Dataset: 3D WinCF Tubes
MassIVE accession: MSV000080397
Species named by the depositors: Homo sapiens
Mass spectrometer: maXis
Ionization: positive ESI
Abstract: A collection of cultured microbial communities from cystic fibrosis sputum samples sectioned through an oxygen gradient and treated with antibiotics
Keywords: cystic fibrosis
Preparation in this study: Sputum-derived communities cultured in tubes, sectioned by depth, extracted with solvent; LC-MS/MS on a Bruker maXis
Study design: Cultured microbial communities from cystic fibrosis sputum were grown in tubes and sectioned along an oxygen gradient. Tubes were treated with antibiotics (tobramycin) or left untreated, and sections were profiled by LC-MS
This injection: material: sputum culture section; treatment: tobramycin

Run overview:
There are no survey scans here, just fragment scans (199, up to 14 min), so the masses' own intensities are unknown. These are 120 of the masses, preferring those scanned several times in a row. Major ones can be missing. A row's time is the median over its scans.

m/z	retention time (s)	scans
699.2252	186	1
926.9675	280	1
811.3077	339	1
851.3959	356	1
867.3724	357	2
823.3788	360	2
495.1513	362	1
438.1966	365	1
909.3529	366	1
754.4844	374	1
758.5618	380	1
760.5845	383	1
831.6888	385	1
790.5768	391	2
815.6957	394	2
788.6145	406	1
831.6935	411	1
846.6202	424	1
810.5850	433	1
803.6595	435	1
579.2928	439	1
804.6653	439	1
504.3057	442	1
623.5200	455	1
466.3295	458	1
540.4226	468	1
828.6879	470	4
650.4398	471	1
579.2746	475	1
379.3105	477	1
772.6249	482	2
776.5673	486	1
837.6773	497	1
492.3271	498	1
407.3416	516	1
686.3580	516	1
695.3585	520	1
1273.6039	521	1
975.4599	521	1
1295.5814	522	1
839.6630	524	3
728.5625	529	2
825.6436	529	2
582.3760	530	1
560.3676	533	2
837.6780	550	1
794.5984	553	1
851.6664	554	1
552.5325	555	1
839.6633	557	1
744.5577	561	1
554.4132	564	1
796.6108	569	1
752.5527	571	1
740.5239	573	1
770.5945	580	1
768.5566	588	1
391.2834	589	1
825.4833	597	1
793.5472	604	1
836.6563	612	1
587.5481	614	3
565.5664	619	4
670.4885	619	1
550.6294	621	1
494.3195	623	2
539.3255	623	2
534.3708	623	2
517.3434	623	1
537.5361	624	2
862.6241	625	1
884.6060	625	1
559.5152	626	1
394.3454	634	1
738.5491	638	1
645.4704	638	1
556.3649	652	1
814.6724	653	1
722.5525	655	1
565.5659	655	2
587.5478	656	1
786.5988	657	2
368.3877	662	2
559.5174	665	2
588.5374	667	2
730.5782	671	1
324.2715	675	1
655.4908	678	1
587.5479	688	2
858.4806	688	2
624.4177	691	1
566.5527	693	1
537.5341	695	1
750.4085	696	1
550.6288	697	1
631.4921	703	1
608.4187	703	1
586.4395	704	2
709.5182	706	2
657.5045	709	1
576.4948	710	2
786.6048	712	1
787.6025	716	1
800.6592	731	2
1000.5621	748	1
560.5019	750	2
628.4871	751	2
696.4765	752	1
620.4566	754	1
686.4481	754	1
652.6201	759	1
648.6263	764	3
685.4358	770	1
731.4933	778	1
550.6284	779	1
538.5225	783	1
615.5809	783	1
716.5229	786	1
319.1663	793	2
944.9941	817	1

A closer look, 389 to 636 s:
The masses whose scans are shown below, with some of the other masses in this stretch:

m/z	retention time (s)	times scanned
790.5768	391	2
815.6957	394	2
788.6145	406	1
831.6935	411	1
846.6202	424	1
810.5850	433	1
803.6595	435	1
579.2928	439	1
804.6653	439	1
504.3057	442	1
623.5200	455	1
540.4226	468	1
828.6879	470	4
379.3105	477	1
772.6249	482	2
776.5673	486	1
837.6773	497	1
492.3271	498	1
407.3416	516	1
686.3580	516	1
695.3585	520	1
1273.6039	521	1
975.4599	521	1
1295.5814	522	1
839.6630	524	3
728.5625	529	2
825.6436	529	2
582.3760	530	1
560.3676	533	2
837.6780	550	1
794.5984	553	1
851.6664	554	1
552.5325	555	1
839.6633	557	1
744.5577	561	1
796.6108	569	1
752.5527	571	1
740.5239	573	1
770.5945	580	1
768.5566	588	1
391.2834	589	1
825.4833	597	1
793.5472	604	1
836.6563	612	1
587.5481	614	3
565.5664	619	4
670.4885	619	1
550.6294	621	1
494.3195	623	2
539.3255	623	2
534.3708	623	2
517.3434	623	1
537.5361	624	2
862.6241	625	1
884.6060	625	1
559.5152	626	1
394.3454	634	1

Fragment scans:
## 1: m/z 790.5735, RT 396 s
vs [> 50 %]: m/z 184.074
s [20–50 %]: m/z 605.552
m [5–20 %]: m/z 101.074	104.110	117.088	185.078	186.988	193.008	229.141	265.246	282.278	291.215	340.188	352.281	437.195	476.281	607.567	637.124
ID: ether phosphatidylcholine; PC O-38:7; C46H80NO7P; [M+H]+. Sum composition; the individual chains are not resolved.
Peak formulas, by exact mass: 229.141 C12H21O4+ | 282.278 C18H36NO+ | 352.281 C21H38NO3+ | 605.552 C39H73O4+ | 607.567 C39H75O4+

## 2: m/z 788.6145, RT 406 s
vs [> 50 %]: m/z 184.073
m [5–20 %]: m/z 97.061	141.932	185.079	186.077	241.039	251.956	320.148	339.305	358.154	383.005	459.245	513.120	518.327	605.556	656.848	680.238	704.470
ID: PC 36:1, C44H86NO8P, [M+H]+; phosphatidylcholine by its class-specific fragments. Sum composition; the individual chains are not resolved.
Peak formulas, by exact mass: 339.305 C25H39+ | 518.327 C26H49NO7P+ | 605.556 C36H78O4P+

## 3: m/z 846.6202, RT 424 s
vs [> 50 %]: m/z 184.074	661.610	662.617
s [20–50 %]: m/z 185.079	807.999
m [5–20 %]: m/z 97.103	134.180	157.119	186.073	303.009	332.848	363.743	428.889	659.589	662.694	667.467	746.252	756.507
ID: Level 3: PS 40:1 | C46H88NO10P | [M+H]+. Sum composition; the individual chains are not resolved.
Peak formulas, by exact mass: 661.610 C43H81O4+ | 662.617 C39H85NO4P+

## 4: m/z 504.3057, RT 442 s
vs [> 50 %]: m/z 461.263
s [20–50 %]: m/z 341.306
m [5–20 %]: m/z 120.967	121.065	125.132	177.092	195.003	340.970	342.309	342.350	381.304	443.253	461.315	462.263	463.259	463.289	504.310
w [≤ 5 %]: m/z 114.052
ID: [M+Na]+ of C23H48NO7P. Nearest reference: LPE 18:0; the fit is partial. Branching and the place of the chain on the backbone are not determined.
Peak formulas, by exact mass: 120.967 C2H2O4P+ | 195.003 C3H9NaO6P+ | 341.306 C21H41O3+ | 443.253 C21H41NaO6P+ loss of C2H7NO | 461.263 C21H43NaO7P+ loss of C2H5N | 504.310 precursor

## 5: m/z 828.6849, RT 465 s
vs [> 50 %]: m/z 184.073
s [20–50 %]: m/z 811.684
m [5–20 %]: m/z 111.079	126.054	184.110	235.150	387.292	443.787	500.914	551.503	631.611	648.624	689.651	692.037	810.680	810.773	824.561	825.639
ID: Level 3: PC O-40:2 | C48H94NO7P | [M+H]+. Only the total of carbons and double bonds is known.
Peak formulas, by exact mass: 111.079 C7H11O+ | 126.054 C6H8NO2+ | 184.110 C6H19NO3P+ | 551.503 C35H67O4+ | 689.651 C42H90O4P+

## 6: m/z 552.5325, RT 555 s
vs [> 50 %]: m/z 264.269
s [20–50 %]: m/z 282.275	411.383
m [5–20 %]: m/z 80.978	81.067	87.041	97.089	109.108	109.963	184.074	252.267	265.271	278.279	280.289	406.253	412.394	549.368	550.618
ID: [M+H]+ of Cer 18:1;O2/17:0, C35H69NO3 (rule-based lipid annotation).
Peak formulas, by exact mass: 252.267 C17H34N+ | 264.269 C18H34N+ | 411.383 C26H51O3+

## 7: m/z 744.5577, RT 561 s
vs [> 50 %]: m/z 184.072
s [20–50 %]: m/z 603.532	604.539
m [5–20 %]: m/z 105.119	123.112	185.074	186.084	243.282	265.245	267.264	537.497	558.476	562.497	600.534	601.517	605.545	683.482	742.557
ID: Ion formula probably C41H79NO8P+. Likely class: Glycerophospholipids.
Peak formulas, by exact mass: 537.497 C38H65O+ | 600.534 C39H70NO3+ | 601.517 C39H69O4+ | 603.532 C39H71O4+ | 604.539 C35H75NO4P+

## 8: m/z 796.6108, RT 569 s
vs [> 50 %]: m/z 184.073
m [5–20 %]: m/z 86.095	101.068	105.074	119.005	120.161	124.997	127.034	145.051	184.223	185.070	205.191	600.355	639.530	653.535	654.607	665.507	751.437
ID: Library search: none. Formula: undetermined. Low-mass fragments fit 86.095 C5H12N+.

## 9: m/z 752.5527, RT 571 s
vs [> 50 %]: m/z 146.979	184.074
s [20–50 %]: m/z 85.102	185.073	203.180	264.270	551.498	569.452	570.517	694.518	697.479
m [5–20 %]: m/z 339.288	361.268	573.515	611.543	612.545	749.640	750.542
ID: Ion formula probably C43H79NO7P+.
Peak formulas, by exact mass: 203.180 C15H23+ | 339.288 C21H39O3+ | 611.543 C41H71O3+ | 612.545 C37H75NO3P+ | 694.518 C40H73NO6P+ loss of C3H6O

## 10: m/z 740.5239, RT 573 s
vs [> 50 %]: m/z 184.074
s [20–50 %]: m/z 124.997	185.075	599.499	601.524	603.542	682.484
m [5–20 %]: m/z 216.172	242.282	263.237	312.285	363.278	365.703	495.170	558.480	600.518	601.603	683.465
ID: Ion formula probably C41H75NO8P+.
Peak formulas, by exact mass: 242.282 C16H36N+ | 263.237 C18H31O+ | 599.499 C39H67O4+ | 682.484 C38H69NO7P+ loss of C3H6O | 683.465 C38H68O8P+ loss of C3H7N

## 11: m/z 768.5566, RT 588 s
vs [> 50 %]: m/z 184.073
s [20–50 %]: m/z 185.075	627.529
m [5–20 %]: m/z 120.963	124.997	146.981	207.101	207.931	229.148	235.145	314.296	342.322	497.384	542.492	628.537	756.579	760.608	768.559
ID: Ion formula probably C43H79NO8P+.
Peak formulas, by exact mass: 207.101 C12H15O3+ | 235.145 C11H24O3P+ | 542.492 C36H64NO2+ | 627.529 C41H71O4+ | 628.537 C37H75NO4P+ | 768.559 precursor

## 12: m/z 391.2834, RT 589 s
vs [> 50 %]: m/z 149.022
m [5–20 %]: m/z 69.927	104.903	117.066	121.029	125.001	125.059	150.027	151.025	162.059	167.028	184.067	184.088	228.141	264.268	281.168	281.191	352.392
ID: Ion C24H39O4+, likely [M+H]+ of C24H38O4; structure open. Likely class: Benzene and substituted derivatives.
Peak formulas, by exact mass: 121.029 C7H5O2+ | 125.059 C7H9O2+ | 149.022 C8H5O3+

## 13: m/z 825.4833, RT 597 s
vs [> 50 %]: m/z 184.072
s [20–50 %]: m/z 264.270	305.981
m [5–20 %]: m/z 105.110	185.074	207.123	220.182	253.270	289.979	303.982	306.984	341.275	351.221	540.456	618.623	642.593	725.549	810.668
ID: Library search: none. Formula: undetermined.

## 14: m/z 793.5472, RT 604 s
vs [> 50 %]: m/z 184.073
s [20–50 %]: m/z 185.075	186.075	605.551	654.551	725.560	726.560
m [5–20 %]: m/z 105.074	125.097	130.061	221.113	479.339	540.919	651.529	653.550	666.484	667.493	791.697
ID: Ion formula probably C44H78N2O8P+. A better scan would help confirm this.
Peak formulas, by exact mass: 125.097 C8H13O+ | 221.113 C8H17N2O5+ | 666.484 C38H69NO6P+

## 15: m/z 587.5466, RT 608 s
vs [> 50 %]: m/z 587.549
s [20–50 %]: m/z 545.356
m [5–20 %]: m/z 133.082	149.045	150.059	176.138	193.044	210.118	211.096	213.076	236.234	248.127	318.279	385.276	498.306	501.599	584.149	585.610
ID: Ion formula probably C36H72N2NaO2+. This ion alone may not settle the call.

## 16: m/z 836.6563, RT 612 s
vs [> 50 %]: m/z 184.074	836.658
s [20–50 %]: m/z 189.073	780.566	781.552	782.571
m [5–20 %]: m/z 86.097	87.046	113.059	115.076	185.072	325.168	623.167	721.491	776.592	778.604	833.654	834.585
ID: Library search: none. Formula: undetermined. Low-mass fragments fit 115.076 C6H11O2+, 86.097 C5H12N+.

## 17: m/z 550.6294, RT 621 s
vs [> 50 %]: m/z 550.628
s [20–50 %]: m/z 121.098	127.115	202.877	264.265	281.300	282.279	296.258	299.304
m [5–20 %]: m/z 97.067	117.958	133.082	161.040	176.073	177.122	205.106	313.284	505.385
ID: Ion formula probably C38H80N+. A better scan would help confirm this. Some main peaks are unassigned, so the spectrum may be mixed.

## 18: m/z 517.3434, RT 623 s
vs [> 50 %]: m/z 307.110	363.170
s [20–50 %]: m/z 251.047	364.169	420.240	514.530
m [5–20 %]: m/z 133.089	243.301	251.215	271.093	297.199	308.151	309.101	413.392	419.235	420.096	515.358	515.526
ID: The ion is C31H50O4P+. A better scan would help confirm this.

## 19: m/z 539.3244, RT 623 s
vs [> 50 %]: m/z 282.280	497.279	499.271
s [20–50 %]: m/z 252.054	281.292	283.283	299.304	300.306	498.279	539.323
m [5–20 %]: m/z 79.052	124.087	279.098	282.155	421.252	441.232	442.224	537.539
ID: Ion formula probably C31H49NaO4P+. This ion alone may not settle the call. Some main peaks are unassigned, so the spectrum may be mixed.

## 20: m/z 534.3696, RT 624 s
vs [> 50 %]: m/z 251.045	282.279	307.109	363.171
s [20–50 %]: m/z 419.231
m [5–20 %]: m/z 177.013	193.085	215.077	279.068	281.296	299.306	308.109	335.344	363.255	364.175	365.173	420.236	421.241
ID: Ion formula probably C31H53NO4P+.
Peak formulas, by exact mass: 251.045 C12H12O4P+ | 282.279 C18H36NO+ | 307.109 C16H20O4P+ | 363.171 C20H28O4P+ | 419.231 C24H36O4P+

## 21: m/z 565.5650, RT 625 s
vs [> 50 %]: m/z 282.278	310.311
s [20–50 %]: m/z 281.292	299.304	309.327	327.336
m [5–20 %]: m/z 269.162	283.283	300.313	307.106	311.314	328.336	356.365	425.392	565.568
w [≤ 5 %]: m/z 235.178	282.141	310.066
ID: Likely N-[2-(hexadecanoylamino)ethyl]octadecanamide, CCCCCCCCCCCCCCCCCC(=O)NCCNC(=O)CCCCCCCCCCCCCCC or a close isomer (C36H72N2O2, [M+H]+).
Peak formulas, by exact mass: 281.292 C18H37N2+ | 282.278 C18H36NO+ | 299.304 C18H39N2O+ | 309.327 C20H41N2+ | 310.311 C20H40NO+ | 327.336 C20H43N2O+

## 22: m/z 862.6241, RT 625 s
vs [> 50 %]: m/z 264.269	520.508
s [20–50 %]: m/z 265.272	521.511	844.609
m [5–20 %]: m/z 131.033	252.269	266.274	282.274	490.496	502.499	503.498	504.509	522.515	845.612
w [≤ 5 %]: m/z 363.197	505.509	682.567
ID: [M+H]+ of Hex2Cer 18:1;O2/16:0, C46H87NO13; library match, given at the level the spectrum supports.
Peak formulas, by exact mass: 252.269 C17H34N+ | 264.269 C18H34N+ | 490.496 C33H64NO+ | 502.499 C34H64NO+ | 504.509 C34H66NO+ | 520.508 C34H66NO2+

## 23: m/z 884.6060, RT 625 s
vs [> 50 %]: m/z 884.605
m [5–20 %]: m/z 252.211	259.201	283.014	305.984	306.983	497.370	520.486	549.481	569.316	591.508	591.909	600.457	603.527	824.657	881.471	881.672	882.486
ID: Comes out with scan 22, and the two masses fit one molecule, C46H87NO13, as [M+H]+ there and [M+Na]+ here. So this ion is probably C46H87NNaO13+.

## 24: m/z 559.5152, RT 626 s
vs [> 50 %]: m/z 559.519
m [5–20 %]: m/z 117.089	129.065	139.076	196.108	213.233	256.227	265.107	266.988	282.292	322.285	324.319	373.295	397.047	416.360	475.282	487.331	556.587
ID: Ion formula probably C34H68N2NaO2+. This ion alone may not settle the call.

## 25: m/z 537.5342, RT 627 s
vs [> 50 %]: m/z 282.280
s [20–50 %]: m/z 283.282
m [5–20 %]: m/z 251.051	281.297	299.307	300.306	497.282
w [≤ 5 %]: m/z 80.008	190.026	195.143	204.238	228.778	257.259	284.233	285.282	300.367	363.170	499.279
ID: Ion C34H69N2O2+, likely [M+H]+ of C34H68N2O2; structure open. A better scan would help confirm this.
Peak formulas, by exact mass: 282.280 C18H36NO+ | 299.307 C18H39N2O+
Chance of each structure for C34H68N2O2 [M+H]+: N-[2-(hexadecanoylamino)ethyl]hexadecanamide, CCCCCCCCCCCCCCCC(=O)NCCNC(=O)CCCCCCCCCCCCCCC: 0.32 | none of these: 0.68

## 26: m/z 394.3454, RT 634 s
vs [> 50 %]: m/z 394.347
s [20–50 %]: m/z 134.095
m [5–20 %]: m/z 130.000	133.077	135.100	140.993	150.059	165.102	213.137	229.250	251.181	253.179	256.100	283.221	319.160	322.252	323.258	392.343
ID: Ion formula probably C28H44N+. A better scan would help confirm this.

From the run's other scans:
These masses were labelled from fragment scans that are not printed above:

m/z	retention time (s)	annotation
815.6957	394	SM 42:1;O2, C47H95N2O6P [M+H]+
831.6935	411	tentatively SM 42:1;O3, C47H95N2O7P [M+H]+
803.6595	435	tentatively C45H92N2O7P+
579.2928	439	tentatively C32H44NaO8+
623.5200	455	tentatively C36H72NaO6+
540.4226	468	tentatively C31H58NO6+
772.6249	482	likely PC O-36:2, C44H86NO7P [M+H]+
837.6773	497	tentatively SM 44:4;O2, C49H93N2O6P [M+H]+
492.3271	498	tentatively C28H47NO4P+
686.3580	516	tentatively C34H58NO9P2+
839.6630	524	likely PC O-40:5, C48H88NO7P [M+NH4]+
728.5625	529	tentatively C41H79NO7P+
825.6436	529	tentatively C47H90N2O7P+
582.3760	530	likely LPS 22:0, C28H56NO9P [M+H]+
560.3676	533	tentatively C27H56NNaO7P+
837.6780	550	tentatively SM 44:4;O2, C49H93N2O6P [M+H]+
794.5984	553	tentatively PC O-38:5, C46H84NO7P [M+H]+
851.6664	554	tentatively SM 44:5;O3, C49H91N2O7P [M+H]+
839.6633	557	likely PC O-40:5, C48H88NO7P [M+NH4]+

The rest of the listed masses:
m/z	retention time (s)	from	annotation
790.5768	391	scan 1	PC O-38:7, C46H80NO7P [M+H]+
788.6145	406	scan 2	PC 36:1, C44H86NO8P [M+H]+
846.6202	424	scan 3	PS 40:1, C46H88NO10P [M+H]+
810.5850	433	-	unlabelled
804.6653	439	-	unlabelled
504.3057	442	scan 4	tentatively LPE 18:0 or an isomer, C23H48NO7P [M+Na]+
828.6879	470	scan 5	PC O-40:2, C48H94NO7P [M+H]+
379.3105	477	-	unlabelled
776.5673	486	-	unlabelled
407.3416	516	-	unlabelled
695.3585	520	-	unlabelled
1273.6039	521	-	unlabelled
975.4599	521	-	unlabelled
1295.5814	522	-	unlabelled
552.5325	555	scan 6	Cer 18:1;O2/17:0, C35H69NO3 [M+H]+
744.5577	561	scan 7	tentatively C41H79NO8P+
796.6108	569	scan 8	unlabelled
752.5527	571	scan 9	tentatively C43H79NO7P+
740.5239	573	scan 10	tentatively C41H75NO8P+
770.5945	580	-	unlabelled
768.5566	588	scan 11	tentatively C43H79NO8P+
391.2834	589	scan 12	probably C24H38O4 [M+H]+
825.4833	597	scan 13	unlabelled
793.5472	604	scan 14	tentatively C44H78N2O8P+
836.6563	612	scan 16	unlabelled
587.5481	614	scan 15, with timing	probably [M+Na]+ of the molecule that gives 565.5664 (likely N-[2-(hexadecanoylamino)ethyl]octadecanamide or an isomer), usually a lab contaminant
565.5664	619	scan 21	likely N-[2-(hexadecanoylamino)ethyl]octadecanamide or an isomer, C36H72N2O2 [M+H]+, usually a lab contaminant
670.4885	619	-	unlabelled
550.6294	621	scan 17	tentatively C38H80N+ (the spectrum may be mixed)
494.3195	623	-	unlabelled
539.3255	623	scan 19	tentatively C31H49NaO4P+ (the spectrum may be mixed)
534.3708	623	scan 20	tentatively C31H53NO4P+
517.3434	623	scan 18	probably C31H50O4P+
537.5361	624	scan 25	probably C34H68N2O2 [M+H]+
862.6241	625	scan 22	putatively Hex2Cer 18:1;O2/16:0, C46H87NO13 [M+H]+
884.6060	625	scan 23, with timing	probably [M+Na]+ of the molecule that gives 862.6241 (putatively Hex2Cer 18:1;O2/16:0)
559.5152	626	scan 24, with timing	probably [M+Na]+ of the molecule that gives 537.5361 (C34H68N2O2)
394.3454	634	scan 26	tentatively C28H44N+

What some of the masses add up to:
- At 619 s, 2 masses probably come from one molecule, likely N-[2-(hexadecanoylamino)ethyl]octadecanamide or an isomer (C36H72N2O2), usually a lab contaminant: 565.5664 [M+H]+ and 587.5481 [M+Na]+.
- At 624 s, 2 masses probably come from one molecule, C34H68N2O2: 537.5361 [M+H]+ and 559.5152 [M+Na]+.
- At 625 s, 2 masses probably come from one molecule, putatively Hex2Cer 18:1;O2/16:0 (C46H87NO13): 862.6241 [M+H]+ and 884.6060 [M+Na]+.